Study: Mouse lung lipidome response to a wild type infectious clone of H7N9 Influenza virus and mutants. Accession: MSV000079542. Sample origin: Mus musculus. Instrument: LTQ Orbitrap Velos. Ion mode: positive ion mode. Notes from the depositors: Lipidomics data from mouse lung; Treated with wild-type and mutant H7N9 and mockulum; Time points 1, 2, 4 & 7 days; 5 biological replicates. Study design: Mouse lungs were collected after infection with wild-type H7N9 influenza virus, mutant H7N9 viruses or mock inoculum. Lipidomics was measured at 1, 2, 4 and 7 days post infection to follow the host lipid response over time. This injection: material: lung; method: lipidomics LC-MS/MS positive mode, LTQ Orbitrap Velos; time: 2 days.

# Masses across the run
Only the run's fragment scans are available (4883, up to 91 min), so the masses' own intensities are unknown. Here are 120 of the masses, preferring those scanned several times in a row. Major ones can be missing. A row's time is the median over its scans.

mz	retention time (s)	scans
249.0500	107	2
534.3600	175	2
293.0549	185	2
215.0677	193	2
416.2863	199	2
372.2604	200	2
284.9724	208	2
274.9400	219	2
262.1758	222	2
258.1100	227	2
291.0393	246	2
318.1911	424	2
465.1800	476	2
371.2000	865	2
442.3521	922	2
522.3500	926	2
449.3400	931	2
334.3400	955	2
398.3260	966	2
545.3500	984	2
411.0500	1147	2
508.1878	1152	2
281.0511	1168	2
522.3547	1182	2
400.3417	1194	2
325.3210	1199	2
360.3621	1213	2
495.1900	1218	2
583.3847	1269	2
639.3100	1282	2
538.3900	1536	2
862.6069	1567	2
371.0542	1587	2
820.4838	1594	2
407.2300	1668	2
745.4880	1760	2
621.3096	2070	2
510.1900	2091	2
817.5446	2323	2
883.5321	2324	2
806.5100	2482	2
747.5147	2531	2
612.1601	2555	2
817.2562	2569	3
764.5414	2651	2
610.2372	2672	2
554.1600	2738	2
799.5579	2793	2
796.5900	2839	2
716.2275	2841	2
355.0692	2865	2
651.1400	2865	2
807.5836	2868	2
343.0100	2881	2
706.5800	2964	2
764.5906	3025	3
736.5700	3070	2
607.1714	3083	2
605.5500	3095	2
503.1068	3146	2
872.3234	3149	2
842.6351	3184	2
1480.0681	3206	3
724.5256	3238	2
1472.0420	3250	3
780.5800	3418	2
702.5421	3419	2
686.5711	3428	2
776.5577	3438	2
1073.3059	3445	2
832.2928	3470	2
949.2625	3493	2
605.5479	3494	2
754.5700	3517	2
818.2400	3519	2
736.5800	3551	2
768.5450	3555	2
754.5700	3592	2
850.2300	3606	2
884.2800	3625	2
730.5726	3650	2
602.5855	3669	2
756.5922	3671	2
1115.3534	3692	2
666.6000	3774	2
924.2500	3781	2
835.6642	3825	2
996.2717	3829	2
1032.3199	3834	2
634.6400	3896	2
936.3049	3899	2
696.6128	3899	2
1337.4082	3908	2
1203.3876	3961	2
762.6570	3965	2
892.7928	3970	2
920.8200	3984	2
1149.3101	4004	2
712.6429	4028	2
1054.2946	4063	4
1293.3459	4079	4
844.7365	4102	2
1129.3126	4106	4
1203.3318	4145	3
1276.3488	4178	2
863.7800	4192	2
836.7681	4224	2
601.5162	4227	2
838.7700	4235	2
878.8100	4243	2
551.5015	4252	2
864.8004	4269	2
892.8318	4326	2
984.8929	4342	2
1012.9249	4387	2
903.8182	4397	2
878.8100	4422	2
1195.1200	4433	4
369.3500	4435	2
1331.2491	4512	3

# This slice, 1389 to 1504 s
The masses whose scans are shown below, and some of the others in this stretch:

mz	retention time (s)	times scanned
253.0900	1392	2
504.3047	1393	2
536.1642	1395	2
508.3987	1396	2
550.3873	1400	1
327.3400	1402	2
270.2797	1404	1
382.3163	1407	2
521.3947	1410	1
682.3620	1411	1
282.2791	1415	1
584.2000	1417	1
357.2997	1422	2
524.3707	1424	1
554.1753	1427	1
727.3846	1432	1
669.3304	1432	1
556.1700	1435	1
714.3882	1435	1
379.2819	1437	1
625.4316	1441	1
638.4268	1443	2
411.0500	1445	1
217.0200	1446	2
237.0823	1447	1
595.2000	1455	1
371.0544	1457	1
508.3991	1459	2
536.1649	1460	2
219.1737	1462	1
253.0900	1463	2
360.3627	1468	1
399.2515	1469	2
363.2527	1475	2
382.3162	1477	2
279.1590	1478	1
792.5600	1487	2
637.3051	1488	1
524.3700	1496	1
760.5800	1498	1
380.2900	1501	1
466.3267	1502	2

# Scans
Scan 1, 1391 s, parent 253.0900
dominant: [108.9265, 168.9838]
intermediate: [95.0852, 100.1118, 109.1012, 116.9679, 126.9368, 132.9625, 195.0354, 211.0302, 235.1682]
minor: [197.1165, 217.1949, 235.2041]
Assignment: Low-mass fragments fit 109.1012 C8H13+, 95.0852 C7H11+.

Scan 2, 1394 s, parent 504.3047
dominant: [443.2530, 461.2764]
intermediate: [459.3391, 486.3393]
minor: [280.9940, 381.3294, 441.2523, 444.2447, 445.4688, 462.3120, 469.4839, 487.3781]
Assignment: Ion formula C23H48NNaO7P+; adduct and structure open. This scan alone may not settle the call. Some main peaks are unassigned, so the spectrum may be mixed.

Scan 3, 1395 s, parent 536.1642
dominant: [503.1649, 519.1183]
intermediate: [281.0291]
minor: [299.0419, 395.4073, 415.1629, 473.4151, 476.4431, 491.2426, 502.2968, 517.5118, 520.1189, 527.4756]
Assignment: Reads as siloxane background ion. This scan alone may not settle the call.

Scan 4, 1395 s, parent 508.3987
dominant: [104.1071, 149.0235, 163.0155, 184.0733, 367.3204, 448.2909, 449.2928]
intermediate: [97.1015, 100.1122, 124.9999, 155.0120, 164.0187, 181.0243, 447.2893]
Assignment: Low-mass fragments fit 104.1071 C5H14NO+, 100.1122 C6H14N+, 97.1015 C7H13+. Commonly read as 104.1071 (choline), though other structures fit.

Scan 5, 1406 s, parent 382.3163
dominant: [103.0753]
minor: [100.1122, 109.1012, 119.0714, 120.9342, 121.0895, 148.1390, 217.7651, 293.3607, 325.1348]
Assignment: Low-mass fragments fit 103.0753 C5H11O2+.

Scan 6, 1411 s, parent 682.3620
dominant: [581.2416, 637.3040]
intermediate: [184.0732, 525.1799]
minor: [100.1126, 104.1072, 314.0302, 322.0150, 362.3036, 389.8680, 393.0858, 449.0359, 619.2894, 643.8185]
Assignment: Mass differences fit C2H7N to 637.3040. Formula candidates: C31H56NO15+, score 0.61. Assuming C31H56NO15+: fragment formulas: 637.3040 C29H49O15+, 581.2416 C25H41O15+, 525.1799 C21H33O15+.

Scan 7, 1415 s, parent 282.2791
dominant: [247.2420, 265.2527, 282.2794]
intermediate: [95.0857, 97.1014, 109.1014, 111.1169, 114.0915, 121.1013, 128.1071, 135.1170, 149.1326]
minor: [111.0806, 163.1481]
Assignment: A weak lead: FA 18:1 amide, C18H35NO, [M+H]+.
Peak assignments:
95.0857: C7H11+
97.1014: C7H13+
109.1014: C8H13+
111.0806: C7H11O+
111.1169: C8H15+
114.0915: C6H12NO+
121.1013: C9H13+
128.1071: C7H14NO+
135.1170: C10H15+
149.1326: C11H17+
247.2420: C18H31+
265.2527: C18H33O+
282.2794: C18H36NO+ (precursor)

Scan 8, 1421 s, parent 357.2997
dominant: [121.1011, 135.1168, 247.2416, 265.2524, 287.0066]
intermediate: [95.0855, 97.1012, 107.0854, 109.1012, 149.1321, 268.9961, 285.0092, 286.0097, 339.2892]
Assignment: Ion formula C21H41O4+; adduct and structure open.
Peak assignments:
95.0855: C7H11+
97.1012: C7H13+
107.0854: C8H11+
109.1012: C8H13+
121.1011: C9H13+
135.1168: C10H15+
149.1321: C11H17+
247.2416: C18H31+
265.2524: C18H33O+
339.2892: C21H39O3+

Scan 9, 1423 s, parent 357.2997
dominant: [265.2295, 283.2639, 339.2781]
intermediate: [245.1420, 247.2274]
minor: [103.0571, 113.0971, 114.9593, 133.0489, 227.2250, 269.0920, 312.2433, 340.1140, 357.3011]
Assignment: Ion formula C21H41O4+; adduct and structure open. This scan alone may not settle the call. Some main peaks are unassigned, so the spectrum may be mixed.

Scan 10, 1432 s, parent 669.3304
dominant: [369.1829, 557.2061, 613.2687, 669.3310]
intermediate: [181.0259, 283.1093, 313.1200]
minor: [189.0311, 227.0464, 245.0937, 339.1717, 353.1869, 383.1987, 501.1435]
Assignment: Mass differences fit C4H8 to 613.2687. Formula candidates: C34H55O9P2+, score 0.16; C41H46N2NaO5+, score 0.12.

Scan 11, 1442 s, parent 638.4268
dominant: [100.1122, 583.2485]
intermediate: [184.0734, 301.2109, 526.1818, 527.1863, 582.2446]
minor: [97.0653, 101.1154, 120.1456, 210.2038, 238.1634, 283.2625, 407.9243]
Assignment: Low-mass fragments fit 100.1122 C6H14N+, 97.0653 C6H9O+.

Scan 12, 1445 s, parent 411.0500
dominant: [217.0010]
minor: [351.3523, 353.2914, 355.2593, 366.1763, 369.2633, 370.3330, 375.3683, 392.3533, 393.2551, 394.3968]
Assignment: Formula candidates: C16H15N2O9S+, score 0.19.

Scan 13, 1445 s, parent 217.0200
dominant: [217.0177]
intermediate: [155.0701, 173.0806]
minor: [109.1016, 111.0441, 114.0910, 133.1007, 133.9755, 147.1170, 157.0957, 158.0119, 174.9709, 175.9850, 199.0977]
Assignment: No confident match or formula.

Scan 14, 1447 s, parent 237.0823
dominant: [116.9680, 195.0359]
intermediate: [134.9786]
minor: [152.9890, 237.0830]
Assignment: Reads as inorganic or metal-containing ion.

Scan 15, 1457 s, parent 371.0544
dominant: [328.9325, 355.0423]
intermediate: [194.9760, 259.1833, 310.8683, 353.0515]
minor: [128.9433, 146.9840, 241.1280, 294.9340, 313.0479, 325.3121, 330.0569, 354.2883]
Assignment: Reads as metal adduct ion. This scan alone may not settle the call.

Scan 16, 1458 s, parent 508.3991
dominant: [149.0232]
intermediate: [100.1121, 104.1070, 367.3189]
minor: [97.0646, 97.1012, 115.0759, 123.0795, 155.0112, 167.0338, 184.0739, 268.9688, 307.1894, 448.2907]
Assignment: Ion formula probably C30H54NO5+. This spectrum alone may not be enough to confirm it.
Peak assignments:
97.1012: C7H13+
149.0232: C8H5O3+
167.0338: C8H7O4+
367.3189: C23H43O3+

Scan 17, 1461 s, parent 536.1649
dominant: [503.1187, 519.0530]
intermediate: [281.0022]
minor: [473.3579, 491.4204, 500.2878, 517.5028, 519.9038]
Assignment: Reads as siloxane background ion. This scan alone may not settle the call.

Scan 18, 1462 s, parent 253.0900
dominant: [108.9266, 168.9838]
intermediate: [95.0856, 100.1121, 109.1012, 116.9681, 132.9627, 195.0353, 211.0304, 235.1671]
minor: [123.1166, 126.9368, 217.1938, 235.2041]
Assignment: Low-mass fragments fit 123.1166 C9H15+, 109.1012 C8H13+, 95.0856 C7H11+.

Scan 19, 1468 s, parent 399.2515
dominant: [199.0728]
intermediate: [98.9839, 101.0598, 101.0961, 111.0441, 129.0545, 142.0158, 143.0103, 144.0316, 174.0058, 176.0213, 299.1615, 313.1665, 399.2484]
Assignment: [M+H]+ of C18H39O7P; best candidate, uncertain: Tri(butoxyethyl)phosphate, CCCCOCCOP(=O)(OCCOCCCC)OCCOCCCC.
Peak assignments:
98.9839: H4O4P+
101.0598: C5H9O2+
101.0961: C6H13O+
111.0441: C6H7O2+
129.0545: C6H9O3+
143.0103: C2H8O5P+
199.0728: C6H16O5P+
299.1615: C12H28O6P+
399.2484: C18H40O7P+ (precursor)
Possible structures for C18H39O7P [M+H]+ (probability):
0.64 Tri(butoxyethyl)phosphate, CCCCOCCOP(=O)(OCCOCCCC)OCCOCCCC
0.09 tris[1-(2-methylpropoxy)ethyl] phosphate, CC(C)COC(C)OP(=O)(OC(C)OCC(C)C)OC(C)OCC(C)C
0.27 not listed

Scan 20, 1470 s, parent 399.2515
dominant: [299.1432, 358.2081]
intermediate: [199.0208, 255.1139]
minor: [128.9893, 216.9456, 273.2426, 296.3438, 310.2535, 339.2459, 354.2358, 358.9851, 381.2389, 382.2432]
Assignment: Ion formula probably C18H40O7P+. This scan alone may not settle the call. Some main peaks are unassigned, so the spectrum may be mixed.

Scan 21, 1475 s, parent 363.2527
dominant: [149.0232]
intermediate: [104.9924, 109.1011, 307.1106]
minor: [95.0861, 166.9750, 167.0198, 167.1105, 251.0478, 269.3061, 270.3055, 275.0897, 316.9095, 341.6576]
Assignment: Tentatively Diheptyl phthalate, CCCCCCCOC(=O)c1ccccc1C(=O)OCCCCCCC or a related isomer (C22H34O4, [M+H]+). This scan alone may not settle the call.
Peak assignments:
95.0861: C7H11+
109.1011: C8H13+
149.0232: C8H5O3+

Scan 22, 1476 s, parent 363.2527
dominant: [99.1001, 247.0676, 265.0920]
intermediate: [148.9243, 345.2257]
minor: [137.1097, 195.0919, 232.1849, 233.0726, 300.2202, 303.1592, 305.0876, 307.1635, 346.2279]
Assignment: Ion formula C22H35O4+; adduct and structure open. This scan alone may not settle the call. Some main peaks are unassigned, so the spectrum may be mixed.

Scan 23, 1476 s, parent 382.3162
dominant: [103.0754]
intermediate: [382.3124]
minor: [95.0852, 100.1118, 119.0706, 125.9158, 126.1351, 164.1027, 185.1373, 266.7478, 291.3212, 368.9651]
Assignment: Low-mass fragments fit 103.0754 C5H11O2+, 100.1118 C6H14N+.

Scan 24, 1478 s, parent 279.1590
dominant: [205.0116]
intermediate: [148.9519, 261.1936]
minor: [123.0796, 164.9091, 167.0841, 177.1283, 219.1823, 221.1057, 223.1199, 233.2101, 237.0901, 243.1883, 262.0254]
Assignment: Ion formula C16H23O4+; adduct and structure open. This scan alone may not settle the call. Some main peaks are unassigned, so the spectrum may be mixed.

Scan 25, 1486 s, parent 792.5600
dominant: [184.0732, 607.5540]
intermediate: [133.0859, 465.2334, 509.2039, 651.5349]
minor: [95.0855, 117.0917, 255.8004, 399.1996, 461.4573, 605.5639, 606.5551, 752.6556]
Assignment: Low-mass fragments fit 133.0859 C6H13O3+, 95.0855 C7H11+.

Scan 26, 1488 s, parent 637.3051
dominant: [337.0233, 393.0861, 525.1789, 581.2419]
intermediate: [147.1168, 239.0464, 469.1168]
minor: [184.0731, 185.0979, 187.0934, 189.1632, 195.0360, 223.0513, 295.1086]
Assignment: Likely formula C33H50O8P2 ([M+H]+, ion C33H51O8P2+).
Peak assignments:
147.1168: C11H15+
239.0464: C11H12O4P+
295.1086: C15H20O4P+
337.0233: C11H15O8P2+
393.0861: C15H23O8P2+
469.1168: C21H27O8P2+
525.1789: C25H35O8P2+
581.2419: C29H43O8P2+
Possible structures for C33H50O8P2 [M+H]+ (probability):
0.38 CC(C)(C)c1ccc(OP2(=O)OCC3(CO2)COP(=O)(Oc2ccc(C(C)(C)C)cc2C(C)(C)C)OC3)c(C(C)(C)C)c1
0.62 not listed

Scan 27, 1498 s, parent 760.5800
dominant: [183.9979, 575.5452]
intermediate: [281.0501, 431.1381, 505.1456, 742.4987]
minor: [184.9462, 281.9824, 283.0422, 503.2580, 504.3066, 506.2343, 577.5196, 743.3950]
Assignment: Ion formula probably C42H83NO8P+. This scan alone may not settle the call. Some main peaks are unassigned, so the spectrum may be mixed.

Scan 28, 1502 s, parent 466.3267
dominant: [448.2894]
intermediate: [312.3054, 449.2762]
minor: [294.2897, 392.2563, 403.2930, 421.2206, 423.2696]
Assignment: Ion formula C23H49NO6P+; adduct and structure open. This scan alone may not settle the call. Some main peaks are unassigned, so the spectrum may be mixed.

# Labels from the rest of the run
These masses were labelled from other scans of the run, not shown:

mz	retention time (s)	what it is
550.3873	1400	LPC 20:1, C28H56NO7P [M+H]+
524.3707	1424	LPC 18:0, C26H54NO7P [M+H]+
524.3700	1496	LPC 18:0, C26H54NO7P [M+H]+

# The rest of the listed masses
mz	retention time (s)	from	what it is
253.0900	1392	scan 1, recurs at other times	unknown (perhaps background, or a peak's tail)
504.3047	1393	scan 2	probably C23H48NNaO7P+ (the spectrum may be mixed)
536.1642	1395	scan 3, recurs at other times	probably a siloxane background ion (perhaps background, or a peak's tail)
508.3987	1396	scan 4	unknown
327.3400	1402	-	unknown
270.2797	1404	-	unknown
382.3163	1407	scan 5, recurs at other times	unknown (perhaps background, or a peak's tail)
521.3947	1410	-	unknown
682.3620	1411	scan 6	unknown
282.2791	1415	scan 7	tentatively FA 18:1 amide, C18H35NO [M+H]+, usually a lab contaminant
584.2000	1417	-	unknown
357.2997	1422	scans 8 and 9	C21H41O4+
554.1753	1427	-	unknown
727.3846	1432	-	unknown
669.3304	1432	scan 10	unknown
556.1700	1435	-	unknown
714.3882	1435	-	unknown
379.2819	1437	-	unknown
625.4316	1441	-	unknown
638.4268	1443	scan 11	unknown
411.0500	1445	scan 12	unknown
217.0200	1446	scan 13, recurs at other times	unknown (perhaps background, or a peak's tail)
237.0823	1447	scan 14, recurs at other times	probably an inorganic or metal-containing ion (perhaps background, or a peak's tail)
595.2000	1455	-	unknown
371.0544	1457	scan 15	probably a metal adduct ion
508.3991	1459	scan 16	tentatively C30H54NO5+
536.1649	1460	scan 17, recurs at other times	probably a siloxane background ion (perhaps background, or a peak's tail)
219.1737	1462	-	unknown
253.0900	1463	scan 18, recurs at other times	unknown (perhaps background, or a peak's tail)
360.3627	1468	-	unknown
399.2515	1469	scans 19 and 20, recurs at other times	tentatively Tri(butoxyethyl)phosphate, C18H39O7P [M+H]+, usually a lab contaminant (perhaps background, or a peak's tail)
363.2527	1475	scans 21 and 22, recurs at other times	tentatively Diheptyl phthalate or an isomer, C22H34O4 [M+H]+, usually a lab contaminant (perhaps background, or a peak's tail)
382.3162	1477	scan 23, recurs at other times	unknown (perhaps background, or a peak's tail)
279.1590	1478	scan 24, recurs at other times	probably C16H23O4+ (the spectrum may be mixed) (perhaps background, or a peak's tail)
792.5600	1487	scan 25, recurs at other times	unknown (perhaps background, or a peak's tail)
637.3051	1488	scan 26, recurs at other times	probably C33H50O8P2 [M+H]+ (perhaps background, or a peak's tail)
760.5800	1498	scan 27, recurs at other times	tentatively C42H83NO8P+ (the spectrum may be mixed) (perhaps background, or a peak's tail)
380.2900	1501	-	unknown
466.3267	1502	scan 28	probably C23H49NO6P+ (the spectrum may be mixed)